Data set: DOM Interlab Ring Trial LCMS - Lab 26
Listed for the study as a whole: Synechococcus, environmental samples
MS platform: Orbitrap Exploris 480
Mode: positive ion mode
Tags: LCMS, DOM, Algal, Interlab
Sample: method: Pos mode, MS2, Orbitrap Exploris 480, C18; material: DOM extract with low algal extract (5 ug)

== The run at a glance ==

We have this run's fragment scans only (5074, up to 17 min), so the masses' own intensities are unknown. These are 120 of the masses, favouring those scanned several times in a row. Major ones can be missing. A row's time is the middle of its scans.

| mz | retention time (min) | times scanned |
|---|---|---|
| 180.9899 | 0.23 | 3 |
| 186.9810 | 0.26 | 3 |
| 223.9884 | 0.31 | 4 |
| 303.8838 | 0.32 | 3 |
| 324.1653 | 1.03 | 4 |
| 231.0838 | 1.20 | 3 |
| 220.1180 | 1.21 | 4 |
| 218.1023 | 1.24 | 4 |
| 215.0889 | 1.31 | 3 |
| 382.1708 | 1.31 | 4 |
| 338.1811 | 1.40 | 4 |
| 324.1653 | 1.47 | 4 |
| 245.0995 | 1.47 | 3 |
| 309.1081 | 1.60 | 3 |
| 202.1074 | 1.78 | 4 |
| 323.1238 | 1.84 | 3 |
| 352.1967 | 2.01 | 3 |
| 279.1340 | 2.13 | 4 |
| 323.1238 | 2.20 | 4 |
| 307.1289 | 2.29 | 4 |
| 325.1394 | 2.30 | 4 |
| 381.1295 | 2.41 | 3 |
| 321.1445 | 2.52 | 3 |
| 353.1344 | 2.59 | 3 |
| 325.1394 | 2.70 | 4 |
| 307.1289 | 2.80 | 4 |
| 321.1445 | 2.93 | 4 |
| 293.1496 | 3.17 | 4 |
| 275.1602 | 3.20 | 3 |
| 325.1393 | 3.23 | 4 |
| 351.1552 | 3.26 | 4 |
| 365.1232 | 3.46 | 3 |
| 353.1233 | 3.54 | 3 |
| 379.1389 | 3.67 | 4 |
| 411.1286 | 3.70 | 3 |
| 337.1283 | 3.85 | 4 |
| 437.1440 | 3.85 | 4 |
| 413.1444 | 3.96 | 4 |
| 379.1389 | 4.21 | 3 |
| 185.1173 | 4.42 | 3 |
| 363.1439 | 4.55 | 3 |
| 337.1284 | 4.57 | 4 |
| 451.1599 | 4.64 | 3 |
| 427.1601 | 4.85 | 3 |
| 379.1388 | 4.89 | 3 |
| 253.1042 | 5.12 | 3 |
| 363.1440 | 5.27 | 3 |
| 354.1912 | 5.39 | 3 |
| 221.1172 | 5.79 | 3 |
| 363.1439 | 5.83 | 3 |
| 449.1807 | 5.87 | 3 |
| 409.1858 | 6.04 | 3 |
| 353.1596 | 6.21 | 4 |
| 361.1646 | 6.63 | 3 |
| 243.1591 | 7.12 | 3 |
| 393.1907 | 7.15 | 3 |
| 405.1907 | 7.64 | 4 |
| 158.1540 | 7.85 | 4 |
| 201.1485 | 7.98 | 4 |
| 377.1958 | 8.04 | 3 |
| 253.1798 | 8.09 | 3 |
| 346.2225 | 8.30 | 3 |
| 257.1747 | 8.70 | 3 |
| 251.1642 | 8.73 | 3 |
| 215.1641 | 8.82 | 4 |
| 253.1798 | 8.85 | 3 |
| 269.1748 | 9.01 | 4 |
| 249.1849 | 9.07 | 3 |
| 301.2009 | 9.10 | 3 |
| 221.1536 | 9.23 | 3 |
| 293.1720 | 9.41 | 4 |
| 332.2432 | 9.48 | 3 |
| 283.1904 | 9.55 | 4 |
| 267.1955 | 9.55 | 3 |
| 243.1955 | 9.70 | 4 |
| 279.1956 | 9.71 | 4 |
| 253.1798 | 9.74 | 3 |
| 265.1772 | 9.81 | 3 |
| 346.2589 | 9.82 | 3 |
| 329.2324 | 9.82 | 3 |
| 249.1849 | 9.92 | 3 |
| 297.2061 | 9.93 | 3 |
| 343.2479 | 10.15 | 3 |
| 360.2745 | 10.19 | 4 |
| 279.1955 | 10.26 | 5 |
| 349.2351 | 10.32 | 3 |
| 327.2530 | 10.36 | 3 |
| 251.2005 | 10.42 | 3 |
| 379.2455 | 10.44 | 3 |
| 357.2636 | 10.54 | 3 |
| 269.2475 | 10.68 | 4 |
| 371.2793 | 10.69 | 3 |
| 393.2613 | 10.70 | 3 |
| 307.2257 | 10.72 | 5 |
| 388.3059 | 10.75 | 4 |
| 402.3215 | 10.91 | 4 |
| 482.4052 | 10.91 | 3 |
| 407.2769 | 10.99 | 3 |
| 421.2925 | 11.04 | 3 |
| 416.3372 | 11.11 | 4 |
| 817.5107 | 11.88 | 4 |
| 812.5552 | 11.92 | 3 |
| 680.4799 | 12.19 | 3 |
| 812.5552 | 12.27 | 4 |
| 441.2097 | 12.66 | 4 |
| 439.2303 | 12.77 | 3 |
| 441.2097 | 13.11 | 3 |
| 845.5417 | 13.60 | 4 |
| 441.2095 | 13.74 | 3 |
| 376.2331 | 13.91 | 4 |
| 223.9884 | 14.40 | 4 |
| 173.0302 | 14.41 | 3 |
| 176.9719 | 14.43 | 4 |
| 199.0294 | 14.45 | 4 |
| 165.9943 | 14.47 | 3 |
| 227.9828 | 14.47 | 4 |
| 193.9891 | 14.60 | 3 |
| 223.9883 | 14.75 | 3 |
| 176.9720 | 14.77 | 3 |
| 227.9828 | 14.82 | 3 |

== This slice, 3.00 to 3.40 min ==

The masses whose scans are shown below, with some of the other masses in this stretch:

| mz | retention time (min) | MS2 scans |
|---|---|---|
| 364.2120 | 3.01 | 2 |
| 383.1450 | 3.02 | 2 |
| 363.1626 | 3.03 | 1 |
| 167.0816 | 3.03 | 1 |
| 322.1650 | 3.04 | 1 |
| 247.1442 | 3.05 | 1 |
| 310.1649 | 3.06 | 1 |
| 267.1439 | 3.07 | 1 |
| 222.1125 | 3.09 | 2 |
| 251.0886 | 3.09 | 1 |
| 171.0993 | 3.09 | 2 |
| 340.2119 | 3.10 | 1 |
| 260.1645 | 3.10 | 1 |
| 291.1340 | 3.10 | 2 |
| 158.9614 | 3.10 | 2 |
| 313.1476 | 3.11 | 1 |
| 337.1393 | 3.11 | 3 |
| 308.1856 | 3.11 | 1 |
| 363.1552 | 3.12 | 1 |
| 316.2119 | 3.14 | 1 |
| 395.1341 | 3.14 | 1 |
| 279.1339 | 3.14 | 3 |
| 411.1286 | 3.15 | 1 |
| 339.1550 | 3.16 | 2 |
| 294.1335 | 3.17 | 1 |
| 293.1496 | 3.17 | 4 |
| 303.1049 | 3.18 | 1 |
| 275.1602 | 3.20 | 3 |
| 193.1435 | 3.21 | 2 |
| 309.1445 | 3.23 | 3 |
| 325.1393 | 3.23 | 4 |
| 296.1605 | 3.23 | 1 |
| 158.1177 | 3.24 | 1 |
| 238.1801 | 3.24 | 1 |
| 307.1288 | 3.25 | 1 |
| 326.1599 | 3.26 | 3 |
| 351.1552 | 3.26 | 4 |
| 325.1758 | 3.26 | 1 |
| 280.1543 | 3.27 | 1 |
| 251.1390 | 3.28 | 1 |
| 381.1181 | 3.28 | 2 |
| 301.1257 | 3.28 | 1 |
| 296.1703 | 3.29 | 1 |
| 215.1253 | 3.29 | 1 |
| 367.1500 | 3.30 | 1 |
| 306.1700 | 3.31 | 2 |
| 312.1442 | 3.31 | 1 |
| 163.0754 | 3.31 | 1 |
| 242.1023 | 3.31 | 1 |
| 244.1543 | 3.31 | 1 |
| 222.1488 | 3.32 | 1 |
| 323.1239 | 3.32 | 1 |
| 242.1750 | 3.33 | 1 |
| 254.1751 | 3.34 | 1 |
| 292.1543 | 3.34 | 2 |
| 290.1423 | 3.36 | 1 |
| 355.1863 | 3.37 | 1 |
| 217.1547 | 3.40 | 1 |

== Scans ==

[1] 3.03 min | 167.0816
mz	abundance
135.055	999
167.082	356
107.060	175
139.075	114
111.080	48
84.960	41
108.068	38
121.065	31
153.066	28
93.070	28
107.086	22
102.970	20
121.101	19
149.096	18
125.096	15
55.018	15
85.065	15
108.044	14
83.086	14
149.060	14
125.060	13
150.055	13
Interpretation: C8H11N2O2+; most likely C8H10N2O2 as [M+H]+. No structure assigned.
Fragment ions: 107.060 C6H7N2+; 111.080 C7H11O+; 135.055 C7H7N2O+; 167.082 C8H11N2O2+ precursor

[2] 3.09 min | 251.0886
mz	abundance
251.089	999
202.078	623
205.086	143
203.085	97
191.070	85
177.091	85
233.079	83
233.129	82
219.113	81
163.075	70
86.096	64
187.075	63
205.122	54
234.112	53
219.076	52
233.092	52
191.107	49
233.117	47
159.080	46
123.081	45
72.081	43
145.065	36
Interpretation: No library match. No confident formula. Precursor loses H2O to 233.079. By mass alone: 86.096 C5H12N+, 72.081 C4H10N+.

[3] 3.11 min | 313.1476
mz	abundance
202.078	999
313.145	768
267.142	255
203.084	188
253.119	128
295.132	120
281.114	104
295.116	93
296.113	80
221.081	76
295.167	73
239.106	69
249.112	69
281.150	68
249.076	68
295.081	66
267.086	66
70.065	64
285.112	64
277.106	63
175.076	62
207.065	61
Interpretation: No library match. No confident formula. Precursor loses CH2O2 to 267.142. By mass alone: 70.065 C4H8N+.

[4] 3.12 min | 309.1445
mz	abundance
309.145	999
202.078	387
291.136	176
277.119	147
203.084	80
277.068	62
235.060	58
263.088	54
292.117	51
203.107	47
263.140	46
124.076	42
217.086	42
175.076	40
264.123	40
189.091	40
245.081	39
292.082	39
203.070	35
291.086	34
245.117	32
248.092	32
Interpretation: Ion formula C15H21N2O5+; adduct and structure open. A better scan would help confirm this.

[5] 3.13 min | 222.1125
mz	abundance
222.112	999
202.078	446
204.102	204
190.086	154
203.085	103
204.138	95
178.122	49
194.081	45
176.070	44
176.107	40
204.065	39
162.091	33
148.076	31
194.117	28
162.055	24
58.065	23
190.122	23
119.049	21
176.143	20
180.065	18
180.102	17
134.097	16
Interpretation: Ion formula C12H16NO3+; adduct and structure open.

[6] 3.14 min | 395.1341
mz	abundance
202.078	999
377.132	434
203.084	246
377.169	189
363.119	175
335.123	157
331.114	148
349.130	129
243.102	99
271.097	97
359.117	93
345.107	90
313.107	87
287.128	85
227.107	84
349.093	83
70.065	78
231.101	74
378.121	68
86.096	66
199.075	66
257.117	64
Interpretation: C19H23O9+; most likely C19H22O9 as [M+H]+. No structure assigned.

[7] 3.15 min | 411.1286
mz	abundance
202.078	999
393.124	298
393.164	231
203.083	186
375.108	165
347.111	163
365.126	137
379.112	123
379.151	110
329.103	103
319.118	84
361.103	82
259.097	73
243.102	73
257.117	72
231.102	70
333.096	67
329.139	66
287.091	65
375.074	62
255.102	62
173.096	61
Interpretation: Ion formula probably C19H23O10+. A better scan would help confirm this.

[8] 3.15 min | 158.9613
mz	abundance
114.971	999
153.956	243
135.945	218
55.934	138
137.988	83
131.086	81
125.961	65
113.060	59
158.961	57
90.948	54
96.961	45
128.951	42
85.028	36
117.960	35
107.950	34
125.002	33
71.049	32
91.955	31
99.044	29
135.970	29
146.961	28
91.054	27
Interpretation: Likely salt cluster ion.

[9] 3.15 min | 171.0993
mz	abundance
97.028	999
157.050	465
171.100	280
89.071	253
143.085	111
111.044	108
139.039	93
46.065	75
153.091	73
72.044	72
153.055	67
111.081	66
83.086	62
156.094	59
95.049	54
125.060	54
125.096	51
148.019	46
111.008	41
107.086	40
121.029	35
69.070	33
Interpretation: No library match. No confident formula. By mass alone: 125.060 C7H9O2+, 111.044 C6H7O2+, 97.028 C5H5O2+, 95.049 C6H7O+, 46.065 C2H8N+.

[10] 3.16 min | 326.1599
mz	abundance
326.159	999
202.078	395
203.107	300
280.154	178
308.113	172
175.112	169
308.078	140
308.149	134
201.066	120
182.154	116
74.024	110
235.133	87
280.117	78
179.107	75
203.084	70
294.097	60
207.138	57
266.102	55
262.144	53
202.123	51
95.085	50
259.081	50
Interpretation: C16H24NO6+; most likely C16H23NO6 as [M+H]+. No structure assigned.
Fragment ions: 74.024 C2H4NO2+; 95.085 C7H11+; 175.112 C12H15O+; 179.107 C11H15O2+; 182.154 C11H20NO+; 202.123 C13H16NO+; 203.107 C13H15O2+; 207.138 C13H19O2+; 235.133 C14H19O3+; 262.144 C15H20NO3+; 266.102 C13H16NO5+; 280.117 C14H18NO5+; 280.154 C15H22NO4+; 308.149 C16H22NO5+; 326.159 C16H24NO6+ precursor

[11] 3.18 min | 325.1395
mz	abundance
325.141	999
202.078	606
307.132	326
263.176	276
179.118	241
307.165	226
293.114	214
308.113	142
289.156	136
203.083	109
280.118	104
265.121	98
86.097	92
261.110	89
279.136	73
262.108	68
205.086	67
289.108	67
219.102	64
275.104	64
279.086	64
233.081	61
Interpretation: Ion formula C15H21N2O6+; adduct and structure open. A better scan would help confirm this.

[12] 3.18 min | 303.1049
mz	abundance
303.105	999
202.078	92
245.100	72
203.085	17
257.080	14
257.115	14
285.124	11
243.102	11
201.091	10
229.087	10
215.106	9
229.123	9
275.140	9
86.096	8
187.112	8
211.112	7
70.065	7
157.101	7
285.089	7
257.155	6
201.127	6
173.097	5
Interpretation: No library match. Candidate ion formulas, none certain: C17H19O3S+, score 0.41. By mass alone: 157.101 C12H13+, 86.096 C5H12N+, 70.065 C4H8N+.

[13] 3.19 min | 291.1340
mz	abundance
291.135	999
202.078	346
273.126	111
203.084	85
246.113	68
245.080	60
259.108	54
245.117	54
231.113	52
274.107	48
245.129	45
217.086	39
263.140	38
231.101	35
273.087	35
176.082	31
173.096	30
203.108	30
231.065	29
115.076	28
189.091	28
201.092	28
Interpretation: Ion formula C15H19N2O4+; adduct and structure open. A better scan would help confirm this.

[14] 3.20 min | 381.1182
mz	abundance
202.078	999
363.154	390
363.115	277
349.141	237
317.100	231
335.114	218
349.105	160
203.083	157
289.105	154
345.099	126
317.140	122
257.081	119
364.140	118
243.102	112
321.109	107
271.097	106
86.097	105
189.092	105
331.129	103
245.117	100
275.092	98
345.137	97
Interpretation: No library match. No confident formula. By mass alone: 86.097 C5H12N+.

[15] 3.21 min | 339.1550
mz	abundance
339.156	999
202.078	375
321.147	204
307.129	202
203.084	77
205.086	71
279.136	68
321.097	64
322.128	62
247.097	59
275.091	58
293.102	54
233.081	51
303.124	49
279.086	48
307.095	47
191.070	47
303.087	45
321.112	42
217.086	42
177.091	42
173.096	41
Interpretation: Ion formula probably C16H23N2O6+. A better scan would help confirm this.

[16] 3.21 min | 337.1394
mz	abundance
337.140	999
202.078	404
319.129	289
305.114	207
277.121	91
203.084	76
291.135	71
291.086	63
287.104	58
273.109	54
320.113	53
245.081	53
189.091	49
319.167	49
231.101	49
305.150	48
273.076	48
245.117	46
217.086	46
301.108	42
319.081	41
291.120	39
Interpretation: Ion formula probably C16H21N2O6+.
Fragment ions: 189.091 C12H13O2+; 217.086 C13H13O3+; 231.101 C14H15O3+; 245.081 C14H13O4+; 245.117 C15H17O3+; 273.076 C15H13O5+; 291.086 C15H15O6+; 291.135 C15H19N2O4+; 305.114 C15H17N2O5+; 319.129 C16H19N2O5+; 320.113 C16H18NO6+; 337.140 C16H21N2O6+ precursor

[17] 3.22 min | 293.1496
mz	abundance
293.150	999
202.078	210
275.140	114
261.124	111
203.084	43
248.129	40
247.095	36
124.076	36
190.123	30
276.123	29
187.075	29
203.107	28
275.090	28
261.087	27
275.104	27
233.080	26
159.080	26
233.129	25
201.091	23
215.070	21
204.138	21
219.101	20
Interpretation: Ion formula probably C15H21N2O4+.

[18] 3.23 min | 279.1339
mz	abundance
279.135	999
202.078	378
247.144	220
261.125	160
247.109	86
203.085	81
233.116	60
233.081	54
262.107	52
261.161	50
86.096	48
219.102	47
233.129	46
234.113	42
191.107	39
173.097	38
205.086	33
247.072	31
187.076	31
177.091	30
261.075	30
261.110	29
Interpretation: Ion formula probably C14H19N2O4+. A better scan would help confirm this.

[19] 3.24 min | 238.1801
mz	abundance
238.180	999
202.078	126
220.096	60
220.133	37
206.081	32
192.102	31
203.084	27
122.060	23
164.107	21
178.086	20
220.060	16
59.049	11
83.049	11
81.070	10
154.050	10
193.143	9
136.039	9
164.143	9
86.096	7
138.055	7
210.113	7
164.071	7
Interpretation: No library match. No confident formula. By mass alone: 164.143 C11H18N+, 164.107 C10H14NO+, 138.055 C7H8NO2+, 122.060 C7H8NO+, 86.096 C5H12N+, 83.049 C5H7O+, 81.070 C6H9+, 59.049 C3H7O+.

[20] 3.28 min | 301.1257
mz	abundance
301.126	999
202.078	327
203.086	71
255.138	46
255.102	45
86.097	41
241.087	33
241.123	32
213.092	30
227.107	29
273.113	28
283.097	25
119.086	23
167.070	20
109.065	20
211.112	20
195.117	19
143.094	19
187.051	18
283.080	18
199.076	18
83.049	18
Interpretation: Probably not a sample metabolite as such: calcium adduct ion, CaC12H25N2O2S+.

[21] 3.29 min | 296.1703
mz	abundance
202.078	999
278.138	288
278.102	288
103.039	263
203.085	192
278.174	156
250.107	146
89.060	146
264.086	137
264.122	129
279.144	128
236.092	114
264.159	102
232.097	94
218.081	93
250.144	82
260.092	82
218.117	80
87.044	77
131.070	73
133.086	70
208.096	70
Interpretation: Ion formula probably C12H26NO7+.

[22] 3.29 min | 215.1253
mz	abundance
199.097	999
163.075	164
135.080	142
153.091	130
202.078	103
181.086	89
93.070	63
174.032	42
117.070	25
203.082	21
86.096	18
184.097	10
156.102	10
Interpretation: Ion formula C9H20NaO4+; adduct and structure open. Another ion of the same compound would help confirm this. Much of the strong signal is not assigned to this ion.

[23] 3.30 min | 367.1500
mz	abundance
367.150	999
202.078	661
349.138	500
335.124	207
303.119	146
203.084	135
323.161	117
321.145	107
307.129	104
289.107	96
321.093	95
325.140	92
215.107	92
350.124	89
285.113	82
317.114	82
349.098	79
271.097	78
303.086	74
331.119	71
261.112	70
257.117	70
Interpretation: Ion formula probably C17H23N2O7+. This spectrum alone may not be enough to confirm it.
Fragment ions: 215.107 C14H15O2+; 257.117 C16H17O3+; 261.112 C15H17O4+; 271.097 C16H15O4+; 289.107 C16H17O5+; 303.086 C16H15O6+; 303.119 C12H19N2O7+; 307.129 C15H19N2O5+; 317.114 C16H17N2O5+; 321.145 C16H21N2O5+; 323.161 C16H23N2O5+; 325.140 C15H21N2O6+; 335.124 C16H19N2O6+; 349.138 C17H21N2O6+; 350.124 C17H20NO7+; 367.150 C17H23N2O7+ precursor

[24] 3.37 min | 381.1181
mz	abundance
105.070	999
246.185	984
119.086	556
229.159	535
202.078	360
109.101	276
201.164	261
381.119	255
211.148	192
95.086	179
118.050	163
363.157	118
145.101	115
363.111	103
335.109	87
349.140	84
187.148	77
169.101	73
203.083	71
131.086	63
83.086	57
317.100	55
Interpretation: Ion formula probably C18H21O9+. Another ion of the same compound would help confirm this.
Fragment ions: 83.086 C6H11+; 95.086 C7H11+; 105.070 C8H9+; 109.101 C8H13+; 119.086 C9H11+; 131.086 C10H11+; 145.101 C11H13+; 169.101 C13H13+; 187.148 C14H19+; 381.119 C18H21O9+ precursor

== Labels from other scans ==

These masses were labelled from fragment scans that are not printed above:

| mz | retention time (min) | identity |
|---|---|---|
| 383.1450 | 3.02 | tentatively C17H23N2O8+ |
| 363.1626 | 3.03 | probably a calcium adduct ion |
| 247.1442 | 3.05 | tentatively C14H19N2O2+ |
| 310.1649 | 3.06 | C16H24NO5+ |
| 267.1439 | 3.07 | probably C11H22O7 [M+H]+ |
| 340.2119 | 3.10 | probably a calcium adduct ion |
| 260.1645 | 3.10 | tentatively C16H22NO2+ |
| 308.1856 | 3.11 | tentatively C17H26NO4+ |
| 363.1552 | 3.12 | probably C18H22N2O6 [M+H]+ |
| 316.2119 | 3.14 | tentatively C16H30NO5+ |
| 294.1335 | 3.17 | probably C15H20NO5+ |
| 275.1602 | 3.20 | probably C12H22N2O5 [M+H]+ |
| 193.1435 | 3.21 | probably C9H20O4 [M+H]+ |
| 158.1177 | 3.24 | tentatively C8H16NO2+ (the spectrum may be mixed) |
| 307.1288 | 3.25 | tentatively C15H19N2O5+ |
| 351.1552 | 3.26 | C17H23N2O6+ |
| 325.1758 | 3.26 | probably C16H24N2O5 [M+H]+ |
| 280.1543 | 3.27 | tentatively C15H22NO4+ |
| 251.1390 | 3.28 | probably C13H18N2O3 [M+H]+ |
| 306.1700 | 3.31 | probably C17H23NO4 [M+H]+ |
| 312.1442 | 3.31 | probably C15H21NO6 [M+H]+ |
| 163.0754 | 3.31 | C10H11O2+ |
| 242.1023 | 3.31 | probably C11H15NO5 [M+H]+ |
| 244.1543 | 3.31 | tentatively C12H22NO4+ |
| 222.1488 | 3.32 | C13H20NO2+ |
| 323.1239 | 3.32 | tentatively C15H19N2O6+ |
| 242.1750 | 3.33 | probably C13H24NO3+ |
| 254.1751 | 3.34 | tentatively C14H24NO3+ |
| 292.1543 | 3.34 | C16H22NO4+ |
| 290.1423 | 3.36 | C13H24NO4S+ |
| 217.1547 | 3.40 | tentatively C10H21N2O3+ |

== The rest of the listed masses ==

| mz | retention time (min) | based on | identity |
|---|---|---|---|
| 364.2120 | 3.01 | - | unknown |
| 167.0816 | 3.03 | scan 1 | probably C8H10N2O2 [M+H]+ |
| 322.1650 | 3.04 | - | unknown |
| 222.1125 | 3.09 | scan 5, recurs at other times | probably C12H16NO3+ (perhaps background, or a peak's tail) |
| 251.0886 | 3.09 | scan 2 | unknown |
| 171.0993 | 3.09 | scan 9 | unknown |
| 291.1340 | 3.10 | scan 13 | probably C15H19N2O4+ |
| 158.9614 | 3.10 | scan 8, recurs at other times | probably a salt cluster ion (perhaps background, or a peak's tail) |
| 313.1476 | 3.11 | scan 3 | unknown |
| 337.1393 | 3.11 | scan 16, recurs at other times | tentatively C16H21N2O6+ (perhaps background, or a peak's tail) |
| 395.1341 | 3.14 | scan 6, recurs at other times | probably C19H22O9 [M+H]+ (perhaps background, or a peak's tail) |
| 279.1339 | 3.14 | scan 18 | tentatively C14H19N2O4+ |
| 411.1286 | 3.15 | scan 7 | tentatively C19H23O10+ |
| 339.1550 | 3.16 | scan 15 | tentatively C16H23N2O6+ |
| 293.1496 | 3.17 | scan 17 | tentatively C15H21N2O4+ |
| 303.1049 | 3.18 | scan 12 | unknown |
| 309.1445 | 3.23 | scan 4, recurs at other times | probably C15H21N2O5+ (perhaps background, or a peak's tail) |
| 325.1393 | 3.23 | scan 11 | probably C15H21N2O6+ |
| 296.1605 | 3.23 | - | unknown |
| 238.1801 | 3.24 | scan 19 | unknown |
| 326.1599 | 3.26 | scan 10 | probably C16H23NO6 [M+H]+ |
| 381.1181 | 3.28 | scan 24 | tentatively C18H21O9+ |
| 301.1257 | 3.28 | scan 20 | probably a calcium adduct ion |
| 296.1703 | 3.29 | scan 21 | tentatively C12H26NO7+ |
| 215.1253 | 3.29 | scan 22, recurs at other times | probably C9H20NaO4+ (the spectrum may be mixed) (perhaps background, or a peak's tail) |
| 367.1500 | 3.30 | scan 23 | tentatively C17H23N2O7+ |
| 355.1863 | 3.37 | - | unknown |